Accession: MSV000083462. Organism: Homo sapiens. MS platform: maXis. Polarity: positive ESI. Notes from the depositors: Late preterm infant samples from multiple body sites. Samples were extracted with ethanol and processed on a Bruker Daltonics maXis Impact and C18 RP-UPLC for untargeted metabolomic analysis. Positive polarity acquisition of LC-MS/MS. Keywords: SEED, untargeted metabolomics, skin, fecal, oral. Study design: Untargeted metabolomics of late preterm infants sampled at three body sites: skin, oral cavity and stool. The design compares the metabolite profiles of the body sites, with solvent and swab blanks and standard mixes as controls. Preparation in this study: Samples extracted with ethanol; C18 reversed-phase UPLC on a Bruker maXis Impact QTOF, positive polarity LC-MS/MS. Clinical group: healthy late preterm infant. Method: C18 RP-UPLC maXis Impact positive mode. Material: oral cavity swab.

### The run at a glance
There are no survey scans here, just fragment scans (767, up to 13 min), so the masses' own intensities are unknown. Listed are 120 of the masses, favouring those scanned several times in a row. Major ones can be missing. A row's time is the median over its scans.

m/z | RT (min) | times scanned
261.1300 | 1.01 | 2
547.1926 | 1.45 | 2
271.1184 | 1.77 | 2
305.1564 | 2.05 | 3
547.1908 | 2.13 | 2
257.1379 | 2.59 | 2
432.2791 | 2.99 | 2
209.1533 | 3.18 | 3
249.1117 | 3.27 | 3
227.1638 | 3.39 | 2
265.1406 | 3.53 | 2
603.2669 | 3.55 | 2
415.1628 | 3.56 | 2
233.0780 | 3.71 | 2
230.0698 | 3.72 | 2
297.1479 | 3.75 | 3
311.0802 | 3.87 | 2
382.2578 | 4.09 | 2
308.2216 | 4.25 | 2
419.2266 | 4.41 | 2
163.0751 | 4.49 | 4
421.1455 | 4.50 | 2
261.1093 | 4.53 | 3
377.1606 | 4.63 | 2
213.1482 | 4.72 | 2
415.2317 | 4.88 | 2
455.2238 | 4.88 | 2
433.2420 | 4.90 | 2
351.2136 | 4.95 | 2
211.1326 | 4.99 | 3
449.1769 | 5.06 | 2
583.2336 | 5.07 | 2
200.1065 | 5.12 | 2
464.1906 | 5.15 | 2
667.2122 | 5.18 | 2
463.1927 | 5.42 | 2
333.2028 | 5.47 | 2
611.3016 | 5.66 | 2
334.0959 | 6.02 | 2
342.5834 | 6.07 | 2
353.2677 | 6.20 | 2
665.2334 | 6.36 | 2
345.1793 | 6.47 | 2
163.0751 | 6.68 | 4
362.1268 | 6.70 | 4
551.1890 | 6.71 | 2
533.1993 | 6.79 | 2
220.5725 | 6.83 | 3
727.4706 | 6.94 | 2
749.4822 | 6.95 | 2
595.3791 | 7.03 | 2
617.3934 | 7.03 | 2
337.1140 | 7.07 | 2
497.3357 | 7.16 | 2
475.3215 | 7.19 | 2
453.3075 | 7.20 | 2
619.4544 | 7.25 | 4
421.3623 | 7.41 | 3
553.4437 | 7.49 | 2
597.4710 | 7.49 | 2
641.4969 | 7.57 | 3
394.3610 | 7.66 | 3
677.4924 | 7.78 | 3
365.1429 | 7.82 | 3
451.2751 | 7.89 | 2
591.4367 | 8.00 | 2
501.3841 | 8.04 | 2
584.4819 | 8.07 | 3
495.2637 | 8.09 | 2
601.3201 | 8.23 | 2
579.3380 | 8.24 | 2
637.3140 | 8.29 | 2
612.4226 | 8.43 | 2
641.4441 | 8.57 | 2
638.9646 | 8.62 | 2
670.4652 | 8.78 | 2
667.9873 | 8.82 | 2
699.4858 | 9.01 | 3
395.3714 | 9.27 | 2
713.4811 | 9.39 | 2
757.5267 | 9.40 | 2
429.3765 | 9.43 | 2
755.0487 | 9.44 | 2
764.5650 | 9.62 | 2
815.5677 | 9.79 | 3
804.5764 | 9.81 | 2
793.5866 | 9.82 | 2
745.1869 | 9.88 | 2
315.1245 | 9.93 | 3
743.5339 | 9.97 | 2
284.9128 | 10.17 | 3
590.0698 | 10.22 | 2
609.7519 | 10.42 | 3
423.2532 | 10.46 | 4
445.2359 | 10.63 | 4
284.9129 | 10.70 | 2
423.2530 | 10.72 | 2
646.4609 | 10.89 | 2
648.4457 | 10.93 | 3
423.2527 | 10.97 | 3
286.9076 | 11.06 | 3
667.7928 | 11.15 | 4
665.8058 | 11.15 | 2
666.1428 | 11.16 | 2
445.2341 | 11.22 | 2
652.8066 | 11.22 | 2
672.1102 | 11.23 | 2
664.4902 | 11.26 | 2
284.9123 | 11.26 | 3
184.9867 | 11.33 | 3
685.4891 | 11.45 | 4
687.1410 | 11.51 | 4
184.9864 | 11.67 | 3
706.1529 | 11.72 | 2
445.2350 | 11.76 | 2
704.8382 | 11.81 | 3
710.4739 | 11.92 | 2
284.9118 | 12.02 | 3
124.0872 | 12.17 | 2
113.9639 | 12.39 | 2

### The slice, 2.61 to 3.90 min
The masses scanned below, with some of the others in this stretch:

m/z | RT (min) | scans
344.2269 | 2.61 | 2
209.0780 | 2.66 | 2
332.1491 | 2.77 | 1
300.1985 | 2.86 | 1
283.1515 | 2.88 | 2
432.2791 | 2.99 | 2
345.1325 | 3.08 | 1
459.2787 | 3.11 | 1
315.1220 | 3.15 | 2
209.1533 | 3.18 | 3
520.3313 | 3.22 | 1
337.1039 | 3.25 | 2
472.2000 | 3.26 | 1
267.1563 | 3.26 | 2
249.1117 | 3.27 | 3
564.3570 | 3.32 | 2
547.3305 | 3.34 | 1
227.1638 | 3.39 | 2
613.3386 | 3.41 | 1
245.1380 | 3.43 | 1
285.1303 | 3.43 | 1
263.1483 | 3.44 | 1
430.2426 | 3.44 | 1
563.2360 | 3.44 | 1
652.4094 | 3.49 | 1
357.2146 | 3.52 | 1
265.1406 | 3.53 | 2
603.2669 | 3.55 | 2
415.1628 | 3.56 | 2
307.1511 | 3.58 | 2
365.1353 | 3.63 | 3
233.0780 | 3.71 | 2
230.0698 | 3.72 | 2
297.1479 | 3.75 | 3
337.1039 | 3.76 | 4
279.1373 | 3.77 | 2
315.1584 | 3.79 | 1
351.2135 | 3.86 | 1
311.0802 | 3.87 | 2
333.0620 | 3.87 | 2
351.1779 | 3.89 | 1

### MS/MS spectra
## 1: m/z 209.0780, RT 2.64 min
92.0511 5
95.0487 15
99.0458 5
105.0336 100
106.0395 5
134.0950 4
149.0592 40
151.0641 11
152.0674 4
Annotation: Ion C9H14NaO4+, likely [M+Na]+ of C9H14O4; structure open. Another ion of the same compound would help confirm this.
Peak formulas, by exact mass:
m/z 149.0592 C9H9O2+
m/z 105.0336 C7H5O+
m/z 95.0487 C6H7O+ loss of C3H7NaO3

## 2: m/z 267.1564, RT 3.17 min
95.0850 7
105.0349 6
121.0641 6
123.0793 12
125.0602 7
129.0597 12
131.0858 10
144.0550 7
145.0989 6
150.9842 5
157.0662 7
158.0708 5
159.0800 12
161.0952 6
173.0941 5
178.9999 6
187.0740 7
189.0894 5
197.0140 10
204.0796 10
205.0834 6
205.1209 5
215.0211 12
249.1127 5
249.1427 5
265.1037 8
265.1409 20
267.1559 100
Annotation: Ion formula probably C15H23O4+. This scan alone may not settle the call.

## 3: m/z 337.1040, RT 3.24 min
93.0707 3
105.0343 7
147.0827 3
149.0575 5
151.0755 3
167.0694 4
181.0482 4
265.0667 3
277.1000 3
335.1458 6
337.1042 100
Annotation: [M+Na]+ of C18H18O5, probably Diethylene glycol dibenzoate, O=C(OCCOCCOC(=O)c1ccccc1)c1ccccc1.
Possible structures for C18H18O5 [M+Na]+ (probability):
Diethylene glycol dibenzoate, O=C(OCCOCCOC(=O)c1ccccc1)c1ccccc1 0.77
something else 0.23
Peak formulas, by exact mass:
m/z 337.1042 C18H18NaO5+ (precursor)
m/z 167.0694 C9H11O3+ (piece *OCCOC(=O)c1ccccc1)
m/z 151.0755 C9H11O2+ (piece *CCOC(=O)c1ccccc1)
m/z 105.0343 C7H5O+ benzoyl
m/z 93.0707 C7H9+

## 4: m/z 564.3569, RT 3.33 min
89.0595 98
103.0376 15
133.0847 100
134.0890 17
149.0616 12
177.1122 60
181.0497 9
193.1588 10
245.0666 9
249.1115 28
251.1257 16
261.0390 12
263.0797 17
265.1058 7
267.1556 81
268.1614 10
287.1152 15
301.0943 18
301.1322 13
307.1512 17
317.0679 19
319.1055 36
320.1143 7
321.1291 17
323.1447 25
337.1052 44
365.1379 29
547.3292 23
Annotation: [M+NH4]+ of C24H50O13, probably dodecaethylene glycol, OCCOCCOCCOCCOCCOCCOCCOCCOCCOCCOCCOCCO.
Possible structures for C24H50O13 [M+NH4]+ (probability):
dodecaethylene glycol, OCCOCCOCCOCCOCCOCCOCCOCCOCCOCCOCCOCCO 0.81
something else 0.19
Peak formulas, by exact mass:
m/z 547.3292 C24H51O13+ loss of NH3
m/z 320.1143 C9H22NO11+
m/z 307.1512 C17H23O5+
m/z 267.1556 C15H23O4+
m/z 265.1058 C14H17O5+
m/z 251.1257 C14H19O4+
m/z 249.1115 C14H17O4+
m/z 245.0666 C10H13O7+
m/z 193.1588 C13H21O+
m/z 181.0497 C9H9O4+
m/z 177.1122 C8H17O4+ (piece *CCOCCOCCOCCO)
m/z 133.0847 C6H13O3+ (piece *CCOCCOCCO)
m/z 103.0376 C4H7O3+
m/z 89.0595 C4H9O2+ (piece *CCOCCO)

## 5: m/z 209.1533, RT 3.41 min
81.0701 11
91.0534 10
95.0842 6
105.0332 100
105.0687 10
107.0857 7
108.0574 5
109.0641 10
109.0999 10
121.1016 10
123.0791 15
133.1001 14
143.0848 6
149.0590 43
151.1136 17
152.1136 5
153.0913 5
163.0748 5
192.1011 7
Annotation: Ion C13H21O2+, likely [M+H]+ of C13H20O2; structure open.
Possible structures for C13H20O2 [M+H]+ (probability):
CC(=O)C=CC12OC1(C)CCCC2(C)C 0.12
CC1=CC(=O)CC(C)(C)C1C=CC(C)O 0.06
something else 0.82
Peak formulas, by exact mass:
m/z 153.0913 C9H13O2+ loss of C4H8
m/z 143.0848 C11H11+
m/z 133.1001 C10H13+ loss of C3H8O2
m/z 123.0791 C8H11O+ loss of C5H10O
m/z 121.1016 C9H13+ loss of C4H8O2
m/z 109.0999 C8H13+ loss of C5H8O2
m/z 109.0641 C7H9O+ loss of C6H12O
m/z 107.0857 C8H11+ loss of C5H10O2
m/z 105.0687 C8H9+ loss of C5H12O2
m/z 105.0332 C7H5O+
m/z 95.0842 C7H11+ loss of C6H10O2
m/z 91.0534 C7H7+ loss of C6H14O2
m/z 81.0701 C6H9+ loss of C7H12O2

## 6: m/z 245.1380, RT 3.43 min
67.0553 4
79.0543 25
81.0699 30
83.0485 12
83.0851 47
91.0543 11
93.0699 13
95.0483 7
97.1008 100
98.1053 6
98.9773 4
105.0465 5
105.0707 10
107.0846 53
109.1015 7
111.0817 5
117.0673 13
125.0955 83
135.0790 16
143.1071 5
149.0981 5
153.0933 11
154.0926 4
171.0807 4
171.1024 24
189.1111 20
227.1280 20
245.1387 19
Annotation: Ion formula C12H21O5+; adduct and structure open.
Peak formulas, by exact mass:
m/z 245.1387 C12H21O5+ (precursor)
m/z 227.1280 C12H19O4+ loss of H2O
m/z 189.1111 C9H17O4+ loss of C3H4O
m/z 171.1024 C9H15O3+ loss of C3H6O2
m/z 143.1071 C8H15O2+ loss of C4H6O3
m/z 135.0790 C9H11O+
m/z 125.0955 C8H13O+ loss of C4H8O4
m/z 111.0817 C7H11O+ loss of C5H10O4
m/z 109.1015 C8H13+ loss of C4H8O5
m/z 107.0846 C8H11+ loss of C4H10O5
m/z 105.0707 C8H9+
m/z 97.1008 C7H13+ loss of C5H8O5
m/z 95.0483 C6H7O+ loss of C6H14O4
m/z 93.0699 C7H9+ loss of C5H12O5
m/z 91.0543 C7H7+
m/z 83.0851 C6H11+ loss of C6H10O5
m/z 83.0485 C5H7O+ loss of C7H14O4
m/z 81.0699 C6H9+ loss of C6H12O5
m/z 79.0543 C6H7+ loss of C6H14O5
m/z 67.0553 C5H7+ loss of C7H14O5

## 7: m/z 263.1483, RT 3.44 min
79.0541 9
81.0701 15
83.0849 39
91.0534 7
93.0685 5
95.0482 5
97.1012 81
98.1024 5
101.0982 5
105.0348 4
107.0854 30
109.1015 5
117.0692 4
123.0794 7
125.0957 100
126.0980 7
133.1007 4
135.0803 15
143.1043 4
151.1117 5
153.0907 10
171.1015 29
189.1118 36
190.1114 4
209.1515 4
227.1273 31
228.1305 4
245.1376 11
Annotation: Level 3: C12H22O6 | [M+H]+ | MG 9:1;O2 or isomer.
Peak formulas, by exact mass:
m/z 245.1376 C12H21O5+ loss of H2O
m/z 227.1273 C12H19O4+ loss of 2 H2O
m/z 189.1118 C9H17O4+ loss of C3H6O2
m/z 171.1015 C9H15O3+ loss of C3H8O3
m/z 153.0907 C9H13O2+
m/z 135.0803 C9H11O+
m/z 125.0957 C8H13O+ loss of C4H10O5
m/z 117.0692 C9H9+
m/z 109.1015 C8H13+ loss of C4H10O6
m/z 107.0854 C8H11+
m/z 97.1012 C7H13+ loss of C5H10O6
m/z 93.0685 C7H9+
m/z 91.0534 C7H7+
m/z 83.0849 C6H11+ loss of C6H12O6
m/z 81.0701 C6H9+ loss of C6H14O6
m/z 79.0541 C6H7+

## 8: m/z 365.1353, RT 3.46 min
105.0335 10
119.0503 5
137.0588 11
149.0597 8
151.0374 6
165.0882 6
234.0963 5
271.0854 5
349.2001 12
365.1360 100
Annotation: Ion formula probably C20H22NaO5+. This scan alone may not settle the call.
Peak formulas, by exact mass:
m/z 365.1360 C20H22NaO5+ (precursor)
m/z 165.0882 C8H14NaO2+
m/z 149.0597 C9H9O2+
m/z 119.0503 C8H7O+
m/z 105.0335 C7H5O+

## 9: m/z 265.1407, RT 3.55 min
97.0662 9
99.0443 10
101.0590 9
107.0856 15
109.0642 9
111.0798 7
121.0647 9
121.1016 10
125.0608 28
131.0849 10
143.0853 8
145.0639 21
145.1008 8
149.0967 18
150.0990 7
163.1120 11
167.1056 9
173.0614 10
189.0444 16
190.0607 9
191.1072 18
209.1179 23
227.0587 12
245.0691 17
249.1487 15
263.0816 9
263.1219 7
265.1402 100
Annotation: Ion C13H22NaO4+, likely [M+Na]+ of C13H22O4; structure open. This scan alone may not settle the call.
Peak formulas, by exact mass:
m/z 265.1402 C13H22NaO4+ (precursor)
m/z 209.1179 C12H17O3+
m/z 191.1072 C12H15O2+
m/z 163.1120 C11H15O+
m/z 149.0967 C10H13O+
m/z 145.1008 C11H13+
m/z 143.0853 C11H11+
m/z 131.0849 C10H11+
m/z 125.0608 C7H9O2+ loss of C6H13NaO2
m/z 121.1016 C9H13+ loss of C4H9NaO4
m/z 121.0647 C8H9O+
m/z 111.0798 C7H11O+ loss of C6H11NaO3
m/z 109.0642 C7H9O+ loss of C6H13NaO3
m/z 107.0856 C8H11+ loss of C5H11NaO4
m/z 101.0590 C5H9O2+ loss of C8H13NaO2
m/z 99.0443 C5H7O2+ loss of C8H15NaO2
m/z 97.0662 C6H9O+ loss of C7H13NaO3

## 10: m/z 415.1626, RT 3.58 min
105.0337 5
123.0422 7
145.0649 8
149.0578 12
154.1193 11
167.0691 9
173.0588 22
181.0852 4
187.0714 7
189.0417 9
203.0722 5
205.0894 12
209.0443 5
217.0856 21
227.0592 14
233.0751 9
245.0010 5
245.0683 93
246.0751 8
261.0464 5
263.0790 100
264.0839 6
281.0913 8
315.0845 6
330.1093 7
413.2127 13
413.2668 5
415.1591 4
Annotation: Reads as metal adduct ion.

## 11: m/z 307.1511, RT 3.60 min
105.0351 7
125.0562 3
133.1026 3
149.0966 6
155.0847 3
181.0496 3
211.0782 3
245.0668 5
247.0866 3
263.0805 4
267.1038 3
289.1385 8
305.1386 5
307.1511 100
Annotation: Ion C15H24NaO5+, likely [M+Na]+ of C15H24O5; structure open. This scan alone may not settle the call.
Possible structures for C15H24O5 [M+Na]+ (probability):
CC1(C)OOC2(O)CC(C)(O)C3CCC(C)(O)C3C=C12 0.10
Dihydroartemisinin, CC1CCC2C(C)C(O)OC3OC4(C)CCC1C32OO4 0.06
something else 0.84
Peak formulas, by exact mass:
m/z 307.1511 C15H24NaO5+ (precursor)
m/z 289.1385 C15H22NaO4+ loss of H2O
m/z 181.0496 C9H9O4+
m/z 155.0847 C12H11+
m/z 149.0966 C10H13O+ loss of C5H11NaO4
m/z 133.1026 C10H13+ loss of C5H11NaO5
m/z 125.0562 C5H10NaO2+ loss of C10H14O3
m/z 105.0351 C7H5O+

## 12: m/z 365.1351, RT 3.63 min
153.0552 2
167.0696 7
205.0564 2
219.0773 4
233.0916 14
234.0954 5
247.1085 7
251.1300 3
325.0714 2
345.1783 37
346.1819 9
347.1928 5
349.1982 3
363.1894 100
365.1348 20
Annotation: Ion formula probably C20H22NaO5+. This scan alone may not settle the call. Some main peaks are unassigned, so the spectrum may be mixed.

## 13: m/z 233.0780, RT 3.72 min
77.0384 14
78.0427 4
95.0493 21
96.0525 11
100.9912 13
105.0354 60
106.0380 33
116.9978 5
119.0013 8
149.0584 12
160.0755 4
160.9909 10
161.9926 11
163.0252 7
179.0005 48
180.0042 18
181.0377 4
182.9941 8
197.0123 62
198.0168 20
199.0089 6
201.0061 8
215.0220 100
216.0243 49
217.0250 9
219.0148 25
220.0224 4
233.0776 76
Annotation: Ion formula C11H14NaO4+; adduct and structure open. Another ion of the same compound would help confirm this. Some main peaks are unassigned, so the spectrum may be mixed.

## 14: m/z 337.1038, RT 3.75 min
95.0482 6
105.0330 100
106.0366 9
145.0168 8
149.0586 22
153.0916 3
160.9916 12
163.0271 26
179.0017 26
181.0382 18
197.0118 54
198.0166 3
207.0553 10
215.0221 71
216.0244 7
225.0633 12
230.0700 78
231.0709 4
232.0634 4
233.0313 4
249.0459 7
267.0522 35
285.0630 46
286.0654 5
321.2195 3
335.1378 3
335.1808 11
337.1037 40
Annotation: [M+Na]+ of C18H18O5, probably Diethylene glycol dibenzoate, O=C(OCCOCCOC(=O)c1ccccc1)c1ccccc1. Some main peaks are unassigned, so the spectrum may be mixed.

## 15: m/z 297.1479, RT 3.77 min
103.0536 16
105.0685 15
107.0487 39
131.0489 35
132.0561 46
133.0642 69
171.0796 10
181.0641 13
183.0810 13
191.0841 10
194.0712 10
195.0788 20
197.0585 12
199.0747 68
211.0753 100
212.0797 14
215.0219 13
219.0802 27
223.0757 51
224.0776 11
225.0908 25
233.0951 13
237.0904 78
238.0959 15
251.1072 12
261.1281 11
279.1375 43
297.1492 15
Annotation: Ion C19H21O3+, likely [M+H]+ of C19H20O3; structure open.
Peak formulas, by exact mass:
m/z 297.1492 C19H21O3+ (precursor)
m/z 279.1375 C19H19O2+ loss of H2O
m/z 261.1281 C19H17O+ loss of 2 H2O
m/z 251.1072 C17H15O2+ loss of C2H6O
m/z 237.0904 C16H13O2+ loss of C3H8O
m/z 233.0951 C17H13O+
m/z 225.0908 C15H13O2+ loss of C4H8O
m/z 223.0757 C15H11O2+ loss of C4H10O
m/z 219.0802 C16H11O+
m/z 211.0753 C14H11O2+ loss of C5H10O
m/z 199.0747 C13H11O2+ loss of C6H10O
m/z 197.0585 C13H9O2+ loss of C6H12O
m/z 195.0788 C14H11O+ loss of C5H10O2
m/z 191.0841 C15H11+ loss of C4H10O3
m/z 183.0810 C13H11O+ loss of C6H10O2
m/z 181.0641 C13H9O+ loss of C6H12O2
m/z 171.0796 C12H11O+ loss of C7H10O2
m/z 133.0642 C9H9O+ loss of C10H12O2
m/z 131.0489 C9H7O+ loss of C10H14O2
m/z 107.0487 C7H7O+ loss of C12H14O2
m/z 105.0685 C8H9+ loss of C11H12O3
m/z 103.0536 C8H7+ loss of C11H14O3

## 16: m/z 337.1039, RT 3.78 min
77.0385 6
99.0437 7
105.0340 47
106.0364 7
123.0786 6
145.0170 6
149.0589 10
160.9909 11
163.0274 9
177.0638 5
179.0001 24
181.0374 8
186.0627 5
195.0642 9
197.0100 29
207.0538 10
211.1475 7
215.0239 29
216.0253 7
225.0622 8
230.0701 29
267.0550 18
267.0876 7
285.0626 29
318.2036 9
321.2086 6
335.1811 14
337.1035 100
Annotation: [M+Na]+ of C18H18O5, probably Diethylene glycol dibenzoate, O=C(OCCOCCOC(=O)c1ccccc1)c1ccccc1.

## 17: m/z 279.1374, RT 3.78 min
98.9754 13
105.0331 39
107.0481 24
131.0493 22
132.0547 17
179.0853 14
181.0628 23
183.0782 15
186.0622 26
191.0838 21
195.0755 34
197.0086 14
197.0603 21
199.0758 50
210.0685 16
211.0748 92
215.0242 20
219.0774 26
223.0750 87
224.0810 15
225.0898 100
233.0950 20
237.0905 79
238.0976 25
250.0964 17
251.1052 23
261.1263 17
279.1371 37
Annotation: Appears at about the same time as scan 15, and together they fit one molecule, C19H20O3, as [M+H]+ there and [M+H-H2O]+ here. The ion is then C19H19O2+.
Possible structures for C19H18O2 [M+H]+ (probability):
Oc1ccc2cc1-c1cc(ccc1O)CCC=CC=CC2 0.26
Oc1ccc2cc1Oc1ccc(cc1)CCC=CC=CC2 0.04
something else 0.70
Peak formulas, by exact mass:
m/z 279.1371 C19H19O2+ (precursor)
m/z 261.1263 C19H17O+ loss of H2O
m/z 251.1052 C17H15O2+ loss of C2H4
m/z 237.0905 C16H13O2+ loss of C3H6
m/z 233.0950 C17H13O+ loss of C2H6O
m/z 225.0898 C15H13O2+ loss of C4H6
m/z 223.0750 C15H11O2+ loss of C4H8
m/z 219.0774 C16H11O+ loss of C3H8O
m/z 211.0748 C14H11O2+ loss of C5H8
m/z 199.0758 C13H11O2+ loss of C6H8
m/z 197.0603 C13H9O2+ loss of C6H10
m/z 191.0838 C15H11+ loss of C4H8O2
m/z 183.0782 C13H11O+ loss of C6H8O
m/z 181.0628 C13H9O+ loss of C6H10O
m/z 179.0853 C14H11+ loss of C5H8O2
m/z 131.0493 C9H7O+ loss of C10H12O
m/z 107.0481 C7H7O+ loss of C12H12O
m/z 105.0331 C7H5O+ loss of C12H14O

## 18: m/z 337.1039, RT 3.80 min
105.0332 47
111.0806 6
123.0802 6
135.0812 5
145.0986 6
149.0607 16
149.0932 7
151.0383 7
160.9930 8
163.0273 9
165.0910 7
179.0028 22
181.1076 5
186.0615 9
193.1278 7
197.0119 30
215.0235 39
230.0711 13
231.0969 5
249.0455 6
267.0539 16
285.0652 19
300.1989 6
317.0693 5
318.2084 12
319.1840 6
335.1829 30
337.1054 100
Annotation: Ion formula probably C18H18NaO5+. This scan alone may not settle the call.

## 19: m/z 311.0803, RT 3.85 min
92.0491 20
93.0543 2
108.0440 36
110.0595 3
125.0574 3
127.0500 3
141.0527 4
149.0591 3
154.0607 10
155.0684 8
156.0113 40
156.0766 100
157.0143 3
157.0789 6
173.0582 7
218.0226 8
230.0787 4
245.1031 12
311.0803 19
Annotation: [M+H]+ of C12H14N4O4S, probably Sulfadimethoxine, COc1cc(NS(=O)(=O)c2ccc(N)cc2)nc(OC)n1. Likely class: Benzene and substituted derivatives.
Possible structures for C12H14N4O4S [M+H]+ (probability):
Sulfadimethoxine, COc1cc(NS(=O)(=O)c2ccc(N)cc2)nc(OC)n1 0.79
sulphamoprine, COc1cc(OC)nc(NS(=O)(=O)c2ccc(N)cc2)n1 0.09
Sulfadoxine, COc1ncnc(NS(=O)(=O)c2ccc(N)cc2)c1OC 0.05
something else 0.07
Peak formulas, by exact mass:
m/z 311.0803 C12H15N4O4S+ (precursor)
m/z 245.1031 C12H13N4O2+ loss of H2O2S
m/z 218.0226 C6H8N3O4S+ (piece *S(=O)(=O)Nc1cc(OC)nc(OC)n1)
m/z 156.0766 C6H10N3O2+ (piece *Nc1cc(OC)nc(OC)n1)
m/z 156.0113 C6H6NO2S+ (piece *S(=O)(=O)c1ccc(N)cc1)
m/z 154.0607 C6H8N3O2+ (piece *Nc1cc(OC)nc(OC)n1)
m/z 108.0440 C6H6NO+
m/z 92.0491 C6H6N+ (piece *c1ccc(N)cc1)

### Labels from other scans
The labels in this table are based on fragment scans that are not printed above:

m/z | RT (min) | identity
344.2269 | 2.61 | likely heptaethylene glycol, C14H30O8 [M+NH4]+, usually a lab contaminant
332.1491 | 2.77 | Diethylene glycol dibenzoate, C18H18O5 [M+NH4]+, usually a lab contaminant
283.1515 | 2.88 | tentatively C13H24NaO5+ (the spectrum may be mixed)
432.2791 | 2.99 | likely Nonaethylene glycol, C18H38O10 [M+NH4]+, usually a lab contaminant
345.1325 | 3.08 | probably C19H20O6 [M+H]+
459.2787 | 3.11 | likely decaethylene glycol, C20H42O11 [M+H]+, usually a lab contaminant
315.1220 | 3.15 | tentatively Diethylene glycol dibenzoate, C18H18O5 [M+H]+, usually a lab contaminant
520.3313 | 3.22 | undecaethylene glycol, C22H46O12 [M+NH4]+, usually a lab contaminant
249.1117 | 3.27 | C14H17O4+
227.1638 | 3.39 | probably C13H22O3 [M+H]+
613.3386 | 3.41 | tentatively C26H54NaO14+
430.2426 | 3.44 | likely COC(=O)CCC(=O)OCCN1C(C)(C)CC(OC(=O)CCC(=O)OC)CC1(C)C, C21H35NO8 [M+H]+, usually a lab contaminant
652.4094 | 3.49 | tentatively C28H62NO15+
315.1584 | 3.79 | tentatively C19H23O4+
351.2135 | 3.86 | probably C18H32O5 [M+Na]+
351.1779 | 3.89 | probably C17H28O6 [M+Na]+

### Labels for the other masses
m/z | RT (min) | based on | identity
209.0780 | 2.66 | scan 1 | probably C9H14O4 [M+Na]+
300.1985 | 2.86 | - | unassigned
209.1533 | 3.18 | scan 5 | probably C13H20O2 [M+H]+
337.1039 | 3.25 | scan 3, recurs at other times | likely Diethylene glycol dibenzoate, C18H18O5 [M+Na]+, usually a lab contaminant (perhaps background, or a peak's tail)
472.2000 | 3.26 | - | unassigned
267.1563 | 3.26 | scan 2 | tentatively C15H23O4+
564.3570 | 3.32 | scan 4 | likely dodecaethylene glycol, C24H50O13 [M+NH4]+, usually a lab contaminant
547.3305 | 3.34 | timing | probably [M+H]+ of the molecule that gives 564.3570 (likely dodecaethylene glycol), usually a lab contaminant
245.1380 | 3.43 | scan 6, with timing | probably [M+H-H2O]+ of the molecule that gives 263.1483 (tentatively MG 9:1;O2 or an isomer)
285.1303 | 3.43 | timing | probably [M+Na]+ of the molecule that gives 263.1483 (tentatively MG 9:1;O2 or an isomer)
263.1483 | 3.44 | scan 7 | tentatively MG 9:1;O2 or an isomer, C12H22O6 [M+H]+
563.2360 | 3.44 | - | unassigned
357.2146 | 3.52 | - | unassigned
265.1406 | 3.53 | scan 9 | probably C13H22O4 [M+Na]+
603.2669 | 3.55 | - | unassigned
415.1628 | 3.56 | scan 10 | probably a metal adduct ion
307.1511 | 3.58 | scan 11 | probably C15H24O5 [M+Na]+
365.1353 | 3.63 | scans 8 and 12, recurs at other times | tentatively C20H22NaO5+ (perhaps background, or a peak's tail)
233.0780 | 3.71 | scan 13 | probably C11H14NaO4+ (the spectrum may be mixed)
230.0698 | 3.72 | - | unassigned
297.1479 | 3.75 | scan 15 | probably C19H20O3 [M+H]+
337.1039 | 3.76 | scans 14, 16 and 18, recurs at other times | likely Diethylene glycol dibenzoate, C18H18O5 [M+Na]+ (the spectrum may be mixed), usually a lab contaminant (perhaps background, or a peak's tail)
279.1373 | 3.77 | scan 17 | probably C19H18O2 [M+H]+
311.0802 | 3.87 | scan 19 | likely Sulfadimethoxine, C12H14N4O4S [M+H]+, often an added standard
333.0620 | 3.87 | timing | probably [M+Na]+ of the molecule that gives 311.0802 (likely Sulfadimethoxine), often an added standard

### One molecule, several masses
- At 3.32 min, 2 masses probably come from one molecule, likely dodecaethylene glycol (C24H50O13), usually a lab contaminant: 564.3570 [M+NH4]+ and 547.3305 [M+H]+.
- At 3.44 min, 3 masses probably come from one molecule, tentatively MG 9:1;O2 or an isomer (C12H22O6): 263.1483 [M+H]+, 285.1303 [M+Na]+ and 245.1380 [M+H-H2O]+.
- At 3.87 min, 2 masses probably come from one molecule, likely Sulfadimethoxine (C12H14N4O4S), often an added standard: 311.0802 [M+H]+ and 333.0620 [M+Na]+.